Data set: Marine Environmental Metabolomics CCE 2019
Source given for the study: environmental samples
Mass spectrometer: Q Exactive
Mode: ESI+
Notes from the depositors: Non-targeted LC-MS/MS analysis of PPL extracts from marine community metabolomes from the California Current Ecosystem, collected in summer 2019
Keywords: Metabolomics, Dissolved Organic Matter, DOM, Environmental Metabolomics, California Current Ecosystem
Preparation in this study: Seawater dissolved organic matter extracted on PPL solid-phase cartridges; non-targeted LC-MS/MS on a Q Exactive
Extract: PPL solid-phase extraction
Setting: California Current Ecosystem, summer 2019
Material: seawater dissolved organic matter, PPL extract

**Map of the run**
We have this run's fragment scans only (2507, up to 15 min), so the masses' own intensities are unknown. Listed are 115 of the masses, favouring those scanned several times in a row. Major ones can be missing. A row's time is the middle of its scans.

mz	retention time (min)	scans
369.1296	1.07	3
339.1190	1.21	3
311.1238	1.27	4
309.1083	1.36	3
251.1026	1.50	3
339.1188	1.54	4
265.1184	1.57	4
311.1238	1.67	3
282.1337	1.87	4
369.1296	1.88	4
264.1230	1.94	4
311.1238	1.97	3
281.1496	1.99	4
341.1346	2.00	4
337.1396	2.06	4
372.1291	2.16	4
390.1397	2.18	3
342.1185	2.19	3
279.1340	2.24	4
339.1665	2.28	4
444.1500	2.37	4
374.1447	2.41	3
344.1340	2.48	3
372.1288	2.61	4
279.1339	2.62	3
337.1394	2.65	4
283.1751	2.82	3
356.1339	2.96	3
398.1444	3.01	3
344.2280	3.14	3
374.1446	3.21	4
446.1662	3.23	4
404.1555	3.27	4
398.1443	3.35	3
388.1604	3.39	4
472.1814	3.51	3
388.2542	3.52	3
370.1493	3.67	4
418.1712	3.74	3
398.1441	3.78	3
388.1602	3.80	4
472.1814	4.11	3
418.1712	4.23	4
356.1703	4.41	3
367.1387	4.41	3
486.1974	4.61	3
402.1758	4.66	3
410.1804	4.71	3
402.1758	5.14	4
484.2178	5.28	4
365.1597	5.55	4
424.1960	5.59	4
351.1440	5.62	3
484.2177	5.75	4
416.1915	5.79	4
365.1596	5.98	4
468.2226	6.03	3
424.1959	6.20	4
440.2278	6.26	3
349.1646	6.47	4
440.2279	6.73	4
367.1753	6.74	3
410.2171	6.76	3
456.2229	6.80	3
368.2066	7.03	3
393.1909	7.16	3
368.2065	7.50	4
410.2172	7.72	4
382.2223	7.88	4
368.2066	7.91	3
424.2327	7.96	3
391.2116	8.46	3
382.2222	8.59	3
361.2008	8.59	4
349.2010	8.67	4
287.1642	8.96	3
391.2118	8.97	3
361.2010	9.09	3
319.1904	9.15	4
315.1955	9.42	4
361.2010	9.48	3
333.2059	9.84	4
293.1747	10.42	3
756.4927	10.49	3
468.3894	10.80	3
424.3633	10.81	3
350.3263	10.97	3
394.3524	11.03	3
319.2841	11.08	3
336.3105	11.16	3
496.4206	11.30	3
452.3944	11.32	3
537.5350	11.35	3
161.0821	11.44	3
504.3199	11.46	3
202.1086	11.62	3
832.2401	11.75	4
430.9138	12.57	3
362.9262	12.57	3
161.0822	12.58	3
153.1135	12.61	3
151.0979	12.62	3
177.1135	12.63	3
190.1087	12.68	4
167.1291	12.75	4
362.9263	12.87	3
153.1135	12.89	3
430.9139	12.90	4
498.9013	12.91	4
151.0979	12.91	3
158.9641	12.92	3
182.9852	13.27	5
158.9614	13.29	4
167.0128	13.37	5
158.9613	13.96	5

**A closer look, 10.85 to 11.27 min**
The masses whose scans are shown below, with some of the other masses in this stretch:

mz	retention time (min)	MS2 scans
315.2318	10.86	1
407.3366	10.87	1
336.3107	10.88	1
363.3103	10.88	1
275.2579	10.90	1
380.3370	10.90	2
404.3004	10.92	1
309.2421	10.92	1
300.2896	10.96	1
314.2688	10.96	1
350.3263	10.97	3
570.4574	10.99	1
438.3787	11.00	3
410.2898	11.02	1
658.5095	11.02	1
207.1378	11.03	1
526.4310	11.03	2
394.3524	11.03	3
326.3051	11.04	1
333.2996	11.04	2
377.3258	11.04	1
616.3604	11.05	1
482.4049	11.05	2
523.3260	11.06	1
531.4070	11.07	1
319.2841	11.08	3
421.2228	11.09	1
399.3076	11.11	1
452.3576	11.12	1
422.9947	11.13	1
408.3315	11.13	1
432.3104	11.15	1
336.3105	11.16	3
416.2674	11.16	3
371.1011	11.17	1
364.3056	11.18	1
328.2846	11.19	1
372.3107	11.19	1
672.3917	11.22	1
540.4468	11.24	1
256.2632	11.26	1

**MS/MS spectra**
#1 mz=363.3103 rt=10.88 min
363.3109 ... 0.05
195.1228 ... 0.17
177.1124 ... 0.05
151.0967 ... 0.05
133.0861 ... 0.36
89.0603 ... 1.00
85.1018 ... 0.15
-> Tentatively 3,6,9,12-Tetraoxatetracosan-1-ol, CCCCCCCCCCCCOCCOCCOCCOCCO or a related isomer (C20H42O5, [M+H]+). Estimated probability 0.58. Class: Organooxygen compounds.
Peak formulas, by exact mass:
  85.1018 = C6H13+
  151.0967 = C6H15O4+
  195.1228 = C8H19O5+ (C12H24 lost)
  363.3109 = C20H43O5+ (precursor)
Chance of each structure for C20H42O5 [M+H]+:
  3,6,9,12-Tetraoxatetracosan-1-ol, CCCCCCCCCCCCOCCOCCOCCOCCO (30%)
  2-[2-[2-[2-(3-methylundecoxy)ethoxy]ethoxy]ethoxy]ethanol, CCCCCCCCC(C)CCOCCOCCOCCOCCO (3%)
  not listed (67%)

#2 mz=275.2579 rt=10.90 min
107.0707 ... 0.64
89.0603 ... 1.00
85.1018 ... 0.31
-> [M+H]+ of C16H34O3; probably 2-(2-dodecoxyethoxy)ethanol, CCCCCCCCCCCCOCCOCCO or a near isomer. Estimated probability 0.76. Class: Organooxygen compounds.
Peak formulas, by exact mass:
  85.1018 = C6H13+ (C10H22O3 lost)
  107.0707 = C4H11O3+ (C12H24 lost)

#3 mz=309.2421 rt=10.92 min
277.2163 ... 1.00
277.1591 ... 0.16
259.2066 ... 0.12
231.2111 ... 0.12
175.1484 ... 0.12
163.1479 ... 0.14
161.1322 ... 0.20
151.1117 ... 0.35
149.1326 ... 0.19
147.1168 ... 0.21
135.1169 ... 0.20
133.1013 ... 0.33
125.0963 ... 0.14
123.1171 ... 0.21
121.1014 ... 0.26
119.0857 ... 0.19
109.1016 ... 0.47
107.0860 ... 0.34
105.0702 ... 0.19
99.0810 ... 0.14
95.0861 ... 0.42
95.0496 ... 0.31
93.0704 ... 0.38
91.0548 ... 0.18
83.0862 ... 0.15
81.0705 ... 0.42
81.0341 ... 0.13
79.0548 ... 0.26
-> Likely the lipid FA 18:3;O methyl ester (C19H32O3, [M+H]+). Estimated probability 0.74.
Peak formulas, by exact mass:
  79.0548 = C6H7+
  81.0341 = C5H5O+
  81.0705 = C6H9+
  83.0862 = C6H11+
  91.0548 = C7H7+
  93.0704 = C7H9+
  95.0496 = C6H7O+
  95.0861 = C7H11+
  99.0810 = C6H11O+
  105.0702 = C8H9+
  107.0860 = C8H11+
  109.1016 = C8H13+
  119.0857 = C9H11+ (C10H22O3 lost)
  121.1014 = C9H13+ (C10H20O3 lost)
  123.1171 = C9H15+ (C10H18O3 lost)
  125.0963 = C8H13O+ (C11H20O2 lost)
  135.1169 = C10H15+ (C9H18O3 lost)
  147.1168 = C11H15+ (C8H18O3 lost)
  149.1326 = C11H17+ (C8H16O3 lost)
  151.1117 = C10H15O+ (C9H18O2 lost)
  161.1322 = C12H17+ (C7H16O3 lost)
  163.1479 = C12H19+ (C7H14O3 lost)
  175.1484 = C13H19+ (C6H14O3 lost)
  231.2111 = C17H27+ (C2H6O3 lost)
  259.2066 = C18H27O+
  277.2163 = C18H29O2+ (CH4O lost)

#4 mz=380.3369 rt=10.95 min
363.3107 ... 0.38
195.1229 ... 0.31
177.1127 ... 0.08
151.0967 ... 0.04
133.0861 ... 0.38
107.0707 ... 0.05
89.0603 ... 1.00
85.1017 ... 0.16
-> Appears at about the same time as scan 1, and the two masses fit one molecule, C20H42O5, as [M+H]+ there and [M+NH4]+ here. [M+NH4]+ of C20H42O5; probably 3,6,9,12-Tetraoxatetracosan-1-ol, CCCCCCCCCCCCOCCOCCOCCOCCO or a near isomer. Estimated probability 0.82. Class: Organooxygen compounds.
Peak formulas, by exact mass:
  85.1017 = C6H13+
  107.0707 = C4H11O3+
  151.0967 = C6H15O4+
  195.1229 = C8H19O5+ (C12H27N lost)
  363.3107 = C20H43O5+ (NH3 lost)

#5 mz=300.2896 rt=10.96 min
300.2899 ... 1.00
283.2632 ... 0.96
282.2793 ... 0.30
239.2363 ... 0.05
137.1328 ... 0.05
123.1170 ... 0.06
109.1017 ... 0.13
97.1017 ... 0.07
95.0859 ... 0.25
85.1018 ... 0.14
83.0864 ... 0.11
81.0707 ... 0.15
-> [M+H]+ of C18H37NO2; probably Palmitoylethanolamide, CCCCCCCCCCCCCCCC(=O)NCCO or a near isomer. Estimated probability 0.76. Class: Organonitrogen compounds.
Peak formulas, by exact mass:
  81.0707 = C6H9+
  83.0864 = C6H11+
  85.1018 = C6H13+
  95.0859 = C7H11+
  97.1017 = C7H13+
  109.1017 = C8H13+
  123.1170 = C9H15+
  137.1328 = C10H17+
  282.2793 = C18H36NO+ (H2O lost)
  283.2632 = C18H35O2+ (NH3 lost)
  300.2899 = C18H38NO2+ (precursor)

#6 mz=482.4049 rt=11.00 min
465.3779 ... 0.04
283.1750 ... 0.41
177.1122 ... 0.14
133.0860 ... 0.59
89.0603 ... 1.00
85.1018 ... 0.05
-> Likely formula C25H52O7 ([M+NH4]+, ion C25H56NO7+). Estimated probability 0.89.
Peak formulas, by exact mass:
  85.1018 = C6H13+
  283.1750 = C12H27O7+ (C13H29N lost)
Chance of each structure for C25H52O7 [M+NH4]+:
  CCCCCCCCCCCCCOCCOCCOCCOCCOCCOCCO (27%)
  CCCCCCCCCCCC(C)OCCOCCOCCOCCOCCOCCO (in silico) (8%)
  not listed (65%)

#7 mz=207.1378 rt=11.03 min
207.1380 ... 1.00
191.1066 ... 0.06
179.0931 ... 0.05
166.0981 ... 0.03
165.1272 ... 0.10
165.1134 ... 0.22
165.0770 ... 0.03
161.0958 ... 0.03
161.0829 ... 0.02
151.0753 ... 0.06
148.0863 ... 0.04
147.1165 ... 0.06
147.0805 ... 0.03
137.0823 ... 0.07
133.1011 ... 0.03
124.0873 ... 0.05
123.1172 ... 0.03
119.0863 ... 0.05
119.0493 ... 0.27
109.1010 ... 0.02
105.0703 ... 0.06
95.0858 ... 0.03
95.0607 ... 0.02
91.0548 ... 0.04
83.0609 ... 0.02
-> Likely formula C13H18O2 ([M+H]+, ion C13H19O2+). Estimated probability 0.78.
Peak formulas, by exact mass:
  91.0548 = C7H7+ (C6H12O2 lost)
  95.0858 = C7H11+ (C6H8O2 lost)
  105.0703 = C8H9+ (C5H10O2 lost)
  109.1010 = C8H13+ (C5H6O2 lost)
  119.0493 = C8H7O+ (C5H12O lost)
  119.0863 = C9H11+ (C4H8O2 lost)
  123.1172 = C9H15+ (C4H4O2 lost)
  147.0805 = C10H11O+ (C3H8O lost)
  147.1165 = C11H15+ (C2H4O2 lost)
  151.0753 = C9H11O2+ (C4H8 lost)
  161.0958 = C11H13O+ (C2H6O lost)
  165.1272 = C11H17O+ (C2H2O lost)
  191.1066 = C12H15O2+ (CH4 lost)
  207.1380 = C13H19O2+ (precursor)

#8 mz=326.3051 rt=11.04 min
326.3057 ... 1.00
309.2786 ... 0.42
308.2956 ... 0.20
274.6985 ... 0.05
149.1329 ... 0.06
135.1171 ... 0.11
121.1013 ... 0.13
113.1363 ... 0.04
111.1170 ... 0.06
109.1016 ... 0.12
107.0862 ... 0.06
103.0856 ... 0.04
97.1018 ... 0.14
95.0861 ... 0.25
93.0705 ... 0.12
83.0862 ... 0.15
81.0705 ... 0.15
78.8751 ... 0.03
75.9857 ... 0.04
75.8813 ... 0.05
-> The ion is C20H40NO2+. Estimated probability 1.00. Class: Organonitrogen compounds.
Peak formulas, by exact mass:
  81.0705 = C6H9+
  83.0862 = C6H11+
  93.0705 = C7H9+
  95.0861 = C7H11+
  97.1018 = C7H13+
  107.0862 = C8H11+
  109.1016 = C8H13+
  111.1170 = C8H15+
  121.1013 = C9H13+
  135.1171 = C10H15+
  149.1329 = C11H17+
  308.2956 = C20H38NO+ (H2O lost)
  326.3057 = C20H40NO2+ (precursor)

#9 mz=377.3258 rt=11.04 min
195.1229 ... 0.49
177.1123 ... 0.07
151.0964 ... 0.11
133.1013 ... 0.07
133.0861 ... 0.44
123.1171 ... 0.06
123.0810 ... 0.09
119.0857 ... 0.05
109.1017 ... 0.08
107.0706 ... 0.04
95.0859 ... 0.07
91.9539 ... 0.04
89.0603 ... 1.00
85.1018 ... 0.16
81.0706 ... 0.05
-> Tentatively 2-[2-[2-(2-tridecoxyethoxy)ethoxy]ethoxy]ethanol, CCCCCCCCCCCCCOCCOCCOCCOCCO or a related isomer (C21H44O5, [M+H]+). Estimated probability 0.60. Class: Organooxygen compounds.
Peak formulas, by exact mass:
  81.0706 = C6H9+
  85.1018 = C6H13+
  95.0859 = C7H11+
  107.0706 = C4H11O3+
  109.1017 = C8H13+
  119.0857 = C9H11+
  123.0810 = C8H11O+
  123.1171 = C9H15+
  151.0964 = C6H15O4+
  195.1229 = C8H19O5+ (C13H26 lost)

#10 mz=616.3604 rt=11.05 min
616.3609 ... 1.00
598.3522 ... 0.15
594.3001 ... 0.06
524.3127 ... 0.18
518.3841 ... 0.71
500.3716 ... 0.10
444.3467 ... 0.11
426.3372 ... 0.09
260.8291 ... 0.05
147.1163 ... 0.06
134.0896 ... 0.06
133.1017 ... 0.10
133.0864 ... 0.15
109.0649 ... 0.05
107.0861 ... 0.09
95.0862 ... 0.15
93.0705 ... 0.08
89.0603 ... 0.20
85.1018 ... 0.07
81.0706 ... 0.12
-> Neutral losses: H2O to 598.3522, H3PO4 to 518.3841. Formula candidates: C31H55NO9P+, score 0.81. If right, neutral C31H54NO9P, [M+H]+. Under C31H55NO9P+: fragments: 598.3522 C31H53NO8P+, 518.3841 C31H52NO5+, 426.3372 C28H44NO2+, 147.1163 C11H15+, 109.0649 C7H9O+, 107.0861 C8H11+, 95.0862 C7H11+, 93.0705 C7H9+, 85.1018 C6H13+, 81.0706 C6H9+. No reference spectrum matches.

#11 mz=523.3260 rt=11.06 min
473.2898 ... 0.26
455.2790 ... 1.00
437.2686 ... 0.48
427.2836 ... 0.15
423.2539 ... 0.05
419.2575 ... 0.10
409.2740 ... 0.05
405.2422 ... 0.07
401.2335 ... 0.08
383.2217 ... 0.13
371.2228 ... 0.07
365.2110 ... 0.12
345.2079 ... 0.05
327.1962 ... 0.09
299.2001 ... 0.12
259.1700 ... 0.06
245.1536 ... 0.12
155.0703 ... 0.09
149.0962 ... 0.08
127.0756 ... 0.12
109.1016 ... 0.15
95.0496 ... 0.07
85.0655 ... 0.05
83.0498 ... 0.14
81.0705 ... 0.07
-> Likely formula C29H46O8 ([M+H]+, ion C29H47O8+).

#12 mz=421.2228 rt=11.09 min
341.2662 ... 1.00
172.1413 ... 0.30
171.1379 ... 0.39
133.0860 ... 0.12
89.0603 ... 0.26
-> Best ion formula, uncertain: C18H38NaO7S+. The call may need more than this one scan.

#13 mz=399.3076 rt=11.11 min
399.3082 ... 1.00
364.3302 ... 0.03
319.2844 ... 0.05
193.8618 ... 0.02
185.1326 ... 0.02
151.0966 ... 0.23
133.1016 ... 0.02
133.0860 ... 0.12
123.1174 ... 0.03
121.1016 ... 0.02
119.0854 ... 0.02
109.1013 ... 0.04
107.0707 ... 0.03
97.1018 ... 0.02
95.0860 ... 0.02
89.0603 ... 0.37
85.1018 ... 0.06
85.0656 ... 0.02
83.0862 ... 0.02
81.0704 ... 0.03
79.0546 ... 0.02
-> Elutes with scan 9, and together they fit one molecule, C21H44O5, as [M+H]+ there and [M+Na]+ here. That would make the ion C21H44NaO5+.
Peak formulas, by exact mass:
  79.0546 = C6H7+
  81.0704 = C6H9+
  83.0862 = C6H11+
  85.0656 = C5H9O+
  85.1018 = C6H13+
  95.0860 = C7H11+
  97.1018 = C7H13+
  107.0707 = C4H11O3+
  109.1013 = C8H13+
  119.0854 = C9H11+
  121.1016 = C9H13+
  123.1174 = C9H15+
  151.0966 = C6H15O4+
  319.2844 = C18H39O4+ (C3H5NaO lost)
  399.3082 = C21H44NaO5+ (precursor)

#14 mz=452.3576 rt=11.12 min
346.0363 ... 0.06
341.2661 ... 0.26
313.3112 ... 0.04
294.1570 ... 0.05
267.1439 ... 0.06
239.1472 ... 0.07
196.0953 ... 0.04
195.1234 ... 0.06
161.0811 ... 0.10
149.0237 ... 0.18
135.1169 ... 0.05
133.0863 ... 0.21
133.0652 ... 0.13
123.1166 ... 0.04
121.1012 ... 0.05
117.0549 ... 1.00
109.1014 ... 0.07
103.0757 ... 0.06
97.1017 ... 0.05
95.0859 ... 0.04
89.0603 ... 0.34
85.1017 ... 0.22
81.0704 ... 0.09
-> Tentatively CCCCCCCCCCCCOCCOCCOCCOCCOCC(=O)OC or a related isomer (C23H46O7, [M+NH4]+). Estimated probability 0.56.
Peak formulas, by exact mass:
  81.0704 = C6H9+
  85.1017 = C6H13+
  89.0603 = C4H9O2+
  95.0859 = C7H11+
  97.1017 = C7H13+
  103.0757 = C5H11O2+
  109.1014 = C8H13+
  117.0549 = C5H9O3+
  121.1012 = C9H13+
  123.1166 = C9H15+
  133.0652 = C9H9O+
  135.1169 = C10H15+
  161.0811 = C7H13O4+
  195.1234 = C8H19O5+
  267.1439 = C11H23O7+ (C12H27N lost)
  313.3112 = C20H41O2+ (C3H9NO5 lost)

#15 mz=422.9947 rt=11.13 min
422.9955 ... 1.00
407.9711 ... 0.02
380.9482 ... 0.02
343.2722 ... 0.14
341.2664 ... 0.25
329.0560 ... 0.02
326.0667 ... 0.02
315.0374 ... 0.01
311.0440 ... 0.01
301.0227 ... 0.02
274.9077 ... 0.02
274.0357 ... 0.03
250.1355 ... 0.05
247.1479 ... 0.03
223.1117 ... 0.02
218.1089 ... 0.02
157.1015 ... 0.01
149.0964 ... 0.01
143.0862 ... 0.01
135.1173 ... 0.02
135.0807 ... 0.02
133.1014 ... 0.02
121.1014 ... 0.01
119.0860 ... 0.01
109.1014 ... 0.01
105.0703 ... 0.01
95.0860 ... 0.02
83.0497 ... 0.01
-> By mass alone: 149.0964 C10H13O+, 143.0862 C11H11+, 135.1173 C10H15+, 135.0807 C9H11O+, 119.0860 C9H11+, 95.0860 C7H11+. No formula scored well. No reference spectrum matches.

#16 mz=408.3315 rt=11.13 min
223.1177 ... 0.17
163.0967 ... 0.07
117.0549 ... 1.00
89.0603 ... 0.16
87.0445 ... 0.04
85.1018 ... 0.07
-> [M+NH4]+ of C21H42O6; probably methyl 2-[2-[2-(2-dodecoxyethoxy)ethoxy]ethoxy]acetate, CCCCCCCCCCCCOCCOCCOCCOCC(=O)OC or a near isomer. Estimated probability 0.73.
Peak formulas, by exact mass:
  85.1018 = C6H13+
  87.0445 = C4H7O2+
  117.0549 = C5H9O3+
  163.0967 = C7H15O4+
  223.1177 = C9H19O6+ (C12H27N lost)

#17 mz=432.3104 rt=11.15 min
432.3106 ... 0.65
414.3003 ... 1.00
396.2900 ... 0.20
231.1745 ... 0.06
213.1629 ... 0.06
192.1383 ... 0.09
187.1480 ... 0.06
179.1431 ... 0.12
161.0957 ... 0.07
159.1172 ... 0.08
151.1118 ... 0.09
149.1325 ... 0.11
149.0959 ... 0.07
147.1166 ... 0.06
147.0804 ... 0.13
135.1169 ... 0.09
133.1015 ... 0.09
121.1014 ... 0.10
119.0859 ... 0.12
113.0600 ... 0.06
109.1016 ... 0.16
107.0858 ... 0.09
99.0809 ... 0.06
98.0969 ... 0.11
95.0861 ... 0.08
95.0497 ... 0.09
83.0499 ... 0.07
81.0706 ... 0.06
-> The ion is C26H42NO4+. Estimated probability 1.00.
Peak formulas, by exact mass:
  81.0706 = C6H9+
  83.0499 = C5H7O+
  95.0497 = C6H7O+
  95.0861 = C7H11+
  98.0969 = C6H12N+
  99.0809 = C6H11O+
  107.0858 = C8H11+
  109.1016 = C8H13+
  113.0600 = C6H9O2+
  119.0859 = C9H11+
  121.1014 = C9H13+
  135.1169 = C10H15+
  147.0804 = C10H11O+
  147.1166 = C11H15+
  149.0959 = C10H13O+
  149.1325 = C11H17+
  151.1118 = C10H15O+
  159.1172 = C12H15+
  161.0957 = C11H13O+
  179.1431 = C12H19O+
  187.1480 = C14H19+
  192.1383 = C12H18NO+
  231.1745 = C16H23O+
  396.2900 = C26H38NO2+ (2 H2O lost)
  432.3106 = C26H42NO4+ (precursor)

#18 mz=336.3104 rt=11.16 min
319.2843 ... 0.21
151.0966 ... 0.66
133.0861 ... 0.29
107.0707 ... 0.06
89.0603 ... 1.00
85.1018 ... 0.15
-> [M+NH4]+ of C18H38O4; probably Triethylene Glycol Monododecyl Ether, CCCCCCCCCCCCOCCOCCOCCO or a near isomer. Estimated probability 0.72. Class: Organooxygen compounds.
Peak formulas, by exact mass:
  85.1018 = C6H13+
  107.0707 = C4H11O3+
  151.0966 = C6H15O4+ (C12H27N lost)
  319.2843 = C18H39O4+ (NH3 lost)

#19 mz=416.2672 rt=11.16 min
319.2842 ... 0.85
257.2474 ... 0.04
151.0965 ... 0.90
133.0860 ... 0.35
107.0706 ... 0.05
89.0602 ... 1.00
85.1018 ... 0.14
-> [M+NH4]+ of C18H38O7S; probably 2-[2-(2-dodecoxyethoxy)ethoxy]ethyl hydrogen sulfate, CCCCCCCCCCCCOCCOCCOCCOS(=O)(=O)O or a near isomer. Estimated probability 0.70. Class: Organic sulfuric acids and derivatives.
Peak formulas, by exact mass:
  85.1018 = C6H13+
  89.0602 = C4H9O2+
  107.0706 = C4H11O3+
  151.0965 = C6H15O4+
  257.2474 = C16H33O2+

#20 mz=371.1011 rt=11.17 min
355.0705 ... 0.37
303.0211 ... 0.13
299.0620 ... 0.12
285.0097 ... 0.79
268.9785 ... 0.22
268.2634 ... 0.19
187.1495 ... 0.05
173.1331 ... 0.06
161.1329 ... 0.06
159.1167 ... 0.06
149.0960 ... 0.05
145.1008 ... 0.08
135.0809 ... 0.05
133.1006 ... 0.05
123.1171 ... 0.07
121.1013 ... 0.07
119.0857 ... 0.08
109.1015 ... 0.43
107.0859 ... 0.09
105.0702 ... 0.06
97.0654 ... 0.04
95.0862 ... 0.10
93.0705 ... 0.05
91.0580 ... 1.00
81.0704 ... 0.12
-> By mass alone: 161.1329 C12H17+, 123.1171 C9H15+, 121.1013 C9H13+, 119.0857 C9H11+, 109.1015 C8H13+, 107.0859 C8H11+, 105.0702 C8H9+, 95.0862 C7H11+, 93.0705 C7H9+, 81.0704 C6H9+. No formula scored well. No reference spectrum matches.

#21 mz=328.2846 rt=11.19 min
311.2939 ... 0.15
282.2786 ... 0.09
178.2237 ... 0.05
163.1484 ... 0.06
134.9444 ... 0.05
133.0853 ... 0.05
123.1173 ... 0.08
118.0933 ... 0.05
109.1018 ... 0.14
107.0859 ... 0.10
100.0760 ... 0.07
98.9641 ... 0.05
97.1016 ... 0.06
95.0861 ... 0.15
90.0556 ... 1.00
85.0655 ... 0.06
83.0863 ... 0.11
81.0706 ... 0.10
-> Likely formula C19H37NO3 ([M+H]+, ion C19H38NO3+). Estimated probability 0.93. Class: Carboxylic acids and derivatives.
Peak formulas, by exact mass:
  81.0706 = C6H9+
  83.0863 = C6H11+
  85.0655 = C5H9O+
  90.0556 = C3H8NO2+
  95.0861 = C7H11+
  97.1016 = C7H13+
  100.0760 = C5H10NO+
  107.0859 = C8H11+
  109.1018 = C8H13+
  123.1173 = C9H15+
  163.1484 = C12H19+

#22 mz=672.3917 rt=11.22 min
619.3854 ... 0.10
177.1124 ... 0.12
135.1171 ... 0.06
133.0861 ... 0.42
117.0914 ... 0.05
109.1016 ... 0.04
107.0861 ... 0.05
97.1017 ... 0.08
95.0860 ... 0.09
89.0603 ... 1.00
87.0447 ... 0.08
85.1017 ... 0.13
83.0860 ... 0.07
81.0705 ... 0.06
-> By mass alone: 135.1171 C10H15+, 117.0914 C6H13O2+, 97.1017 C7H13+, 95.0860 C7H11+, 89.0603 C4H9O2+, 87.0447 C4H7O2+, 85.1017 C6H13+, 83.0860 C6H11+, 81.0705 C6H9+. No formula scored well. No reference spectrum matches.

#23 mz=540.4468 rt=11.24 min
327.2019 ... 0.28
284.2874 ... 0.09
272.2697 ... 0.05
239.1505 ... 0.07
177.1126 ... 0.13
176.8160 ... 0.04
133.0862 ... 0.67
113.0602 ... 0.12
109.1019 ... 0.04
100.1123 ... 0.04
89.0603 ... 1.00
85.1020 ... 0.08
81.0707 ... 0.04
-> Tentatively CCCCCCCCCCCCCCOCCOCCOCCOCCOCCOCCOCCO or a related isomer (C28H58O8, [M+NH4]+). Estimated probability 0.59. Class: Organooxygen compounds.
Peak formulas, by exact mass:
  81.0707 = C6H9+
  85.1020 = C6H13+
  109.1019 = C8H13+
  113.0602 = C6H9O2+
  239.1505 = C10H23O6+
  327.2019 = C14H31O8+

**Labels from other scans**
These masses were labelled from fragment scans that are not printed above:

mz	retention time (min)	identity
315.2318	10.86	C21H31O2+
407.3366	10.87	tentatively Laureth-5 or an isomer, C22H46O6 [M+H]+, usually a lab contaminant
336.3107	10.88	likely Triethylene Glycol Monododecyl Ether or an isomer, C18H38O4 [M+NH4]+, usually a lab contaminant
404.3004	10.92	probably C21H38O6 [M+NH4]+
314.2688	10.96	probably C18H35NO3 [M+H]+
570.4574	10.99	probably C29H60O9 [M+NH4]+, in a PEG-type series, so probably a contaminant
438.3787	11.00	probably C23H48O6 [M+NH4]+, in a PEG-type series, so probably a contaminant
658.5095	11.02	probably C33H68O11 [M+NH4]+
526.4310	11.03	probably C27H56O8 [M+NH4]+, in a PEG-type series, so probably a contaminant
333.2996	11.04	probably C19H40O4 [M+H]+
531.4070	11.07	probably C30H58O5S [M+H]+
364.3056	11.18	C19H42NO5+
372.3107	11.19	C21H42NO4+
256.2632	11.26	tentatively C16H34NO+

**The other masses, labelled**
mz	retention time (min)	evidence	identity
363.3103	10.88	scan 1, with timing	probably [M+H]+ of the molecule that gives 380.3370 (likely 3,6,9,12-Tetraoxatetracosan-1-ol or an isomer), usually a lab contaminant
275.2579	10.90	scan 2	likely 2-(2-dodecoxyethoxy)ethanol or an isomer, C16H34O3 [M+H]+, usually a lab contaminant
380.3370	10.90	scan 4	likely 3,6,9,12-Tetraoxatetracosan-1-ol or an isomer, C20H42O5 [M+NH4]+, usually a lab contaminant
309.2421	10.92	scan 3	likely FA 18:3;O methyl ester, C19H32O3 [M+H]+
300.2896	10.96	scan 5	likely Palmitoylethanolamide or an isomer, C18H37NO2 [M+H]+
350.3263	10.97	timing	probably [M+NH4]+ of the molecule that gives 333.2996 (C19H40O4)
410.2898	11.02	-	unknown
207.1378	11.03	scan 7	probably C13H18O2 [M+H]+
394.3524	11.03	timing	probably [M+NH4]+ of the molecule that gives 377.3258 (C21H44O5), usually a lab contaminant
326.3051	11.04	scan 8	C20H40NO2+
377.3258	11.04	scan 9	tentatively 2-[2-[2-(2-tridecoxyethoxy)ethoxy]ethoxy]ethanol or an isomer, C21H44O5 [M+H]+, usually a lab contaminant
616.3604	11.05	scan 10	unknown
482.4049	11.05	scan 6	probably C25H52O7 [M+NH4]+, in a PEG-type series, so probably a contaminant
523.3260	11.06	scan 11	probably C29H46O8 [M+H]+
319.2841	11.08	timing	probably [M+H]+ of the molecule that gives 336.3105 (likely Triethylene Glycol Monododecyl Ether or an isomer), usually a lab contaminant
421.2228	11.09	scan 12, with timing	probably [M+Na]+ of the molecule that gives 416.2674 (C18H38O7S), usually a lab contaminant
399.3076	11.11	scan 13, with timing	probably [M+Na]+ of the molecule that gives 377.3258 (C21H44O5), usually a lab contaminant
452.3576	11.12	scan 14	tentatively CCCCCCCCCCCCOCCOCCOCCOCCOCC(=O)OC or an isomer, C23H46O7 [M+NH4]+, usually a lab contaminant
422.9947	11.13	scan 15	unknown
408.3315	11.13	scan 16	likely methyl 2-[2-[2-(2-dodecoxyethoxy)ethoxy]ethoxy]acetate or an isomer, C21H42O6 [M+NH4]+, usually a lab contaminant
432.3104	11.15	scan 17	C26H42NO4+
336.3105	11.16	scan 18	likely Triethylene Glycol Monododecyl Ether or an isomer, C18H38O4 [M+NH4]+, usually a lab contaminant
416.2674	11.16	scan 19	likely 2-[2-(2-dodecoxyethoxy)ethoxy]ethyl hydrogen sulfate or an isomer, C18H38O7S [M+NH4]+, usually a lab contaminant
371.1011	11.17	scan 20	unknown
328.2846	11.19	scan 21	probably C19H37NO3 [M+H]+
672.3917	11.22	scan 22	unknown
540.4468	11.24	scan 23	tentatively CCCCCCCCCCCCCCOCCOCCOCCOCCOCCOCCOCCO or an isomer, C28H58O8 [M+NH4]+, usually a lab contaminant

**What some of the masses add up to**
- At 10.90 min, 2 masses probably come from one molecule, likely 3,6,9,12-Tetraoxatetracosan-1-ol or an isomer (C20H42O5), usually a lab contaminant: 380.3370 [M+NH4]+ and 363.3103 [M+H]+.
- At 11.04 min, 2 masses probably come from one molecule, C19H40O4: 333.2996 [M+H]+ and 350.3263 [M+NH4]+.
- At 11.04 min, 3 masses probably come from one molecule, tentatively 2-[2-[2-(2-tridecoxyethoxy)ethoxy]ethoxy]ethanol or an isomer (C21H44O5), usually a lab contaminant: 377.3258 [M+H]+, 399.3076 [M+Na]+ and 394.3524 [M+NH4]+.
- At 11.16 min, 2 masses probably come from one molecule, likely Triethylene Glycol Monododecyl Ether or an isomer (C18H38O4), usually a lab contaminant: 336.3105 [M+NH4]+ and 319.2841 [M+H]+.
- At 11.16 min, 2 masses probably come from one molecule, likely 2-[2-(2-dodecoxyethoxy)ethoxy]ethyl hydrogen sulfate or an isomer (C18H38O7S), usually a lab contaminant: 416.2674 [M+NH4]+ and 421.2228 [M+Na]+.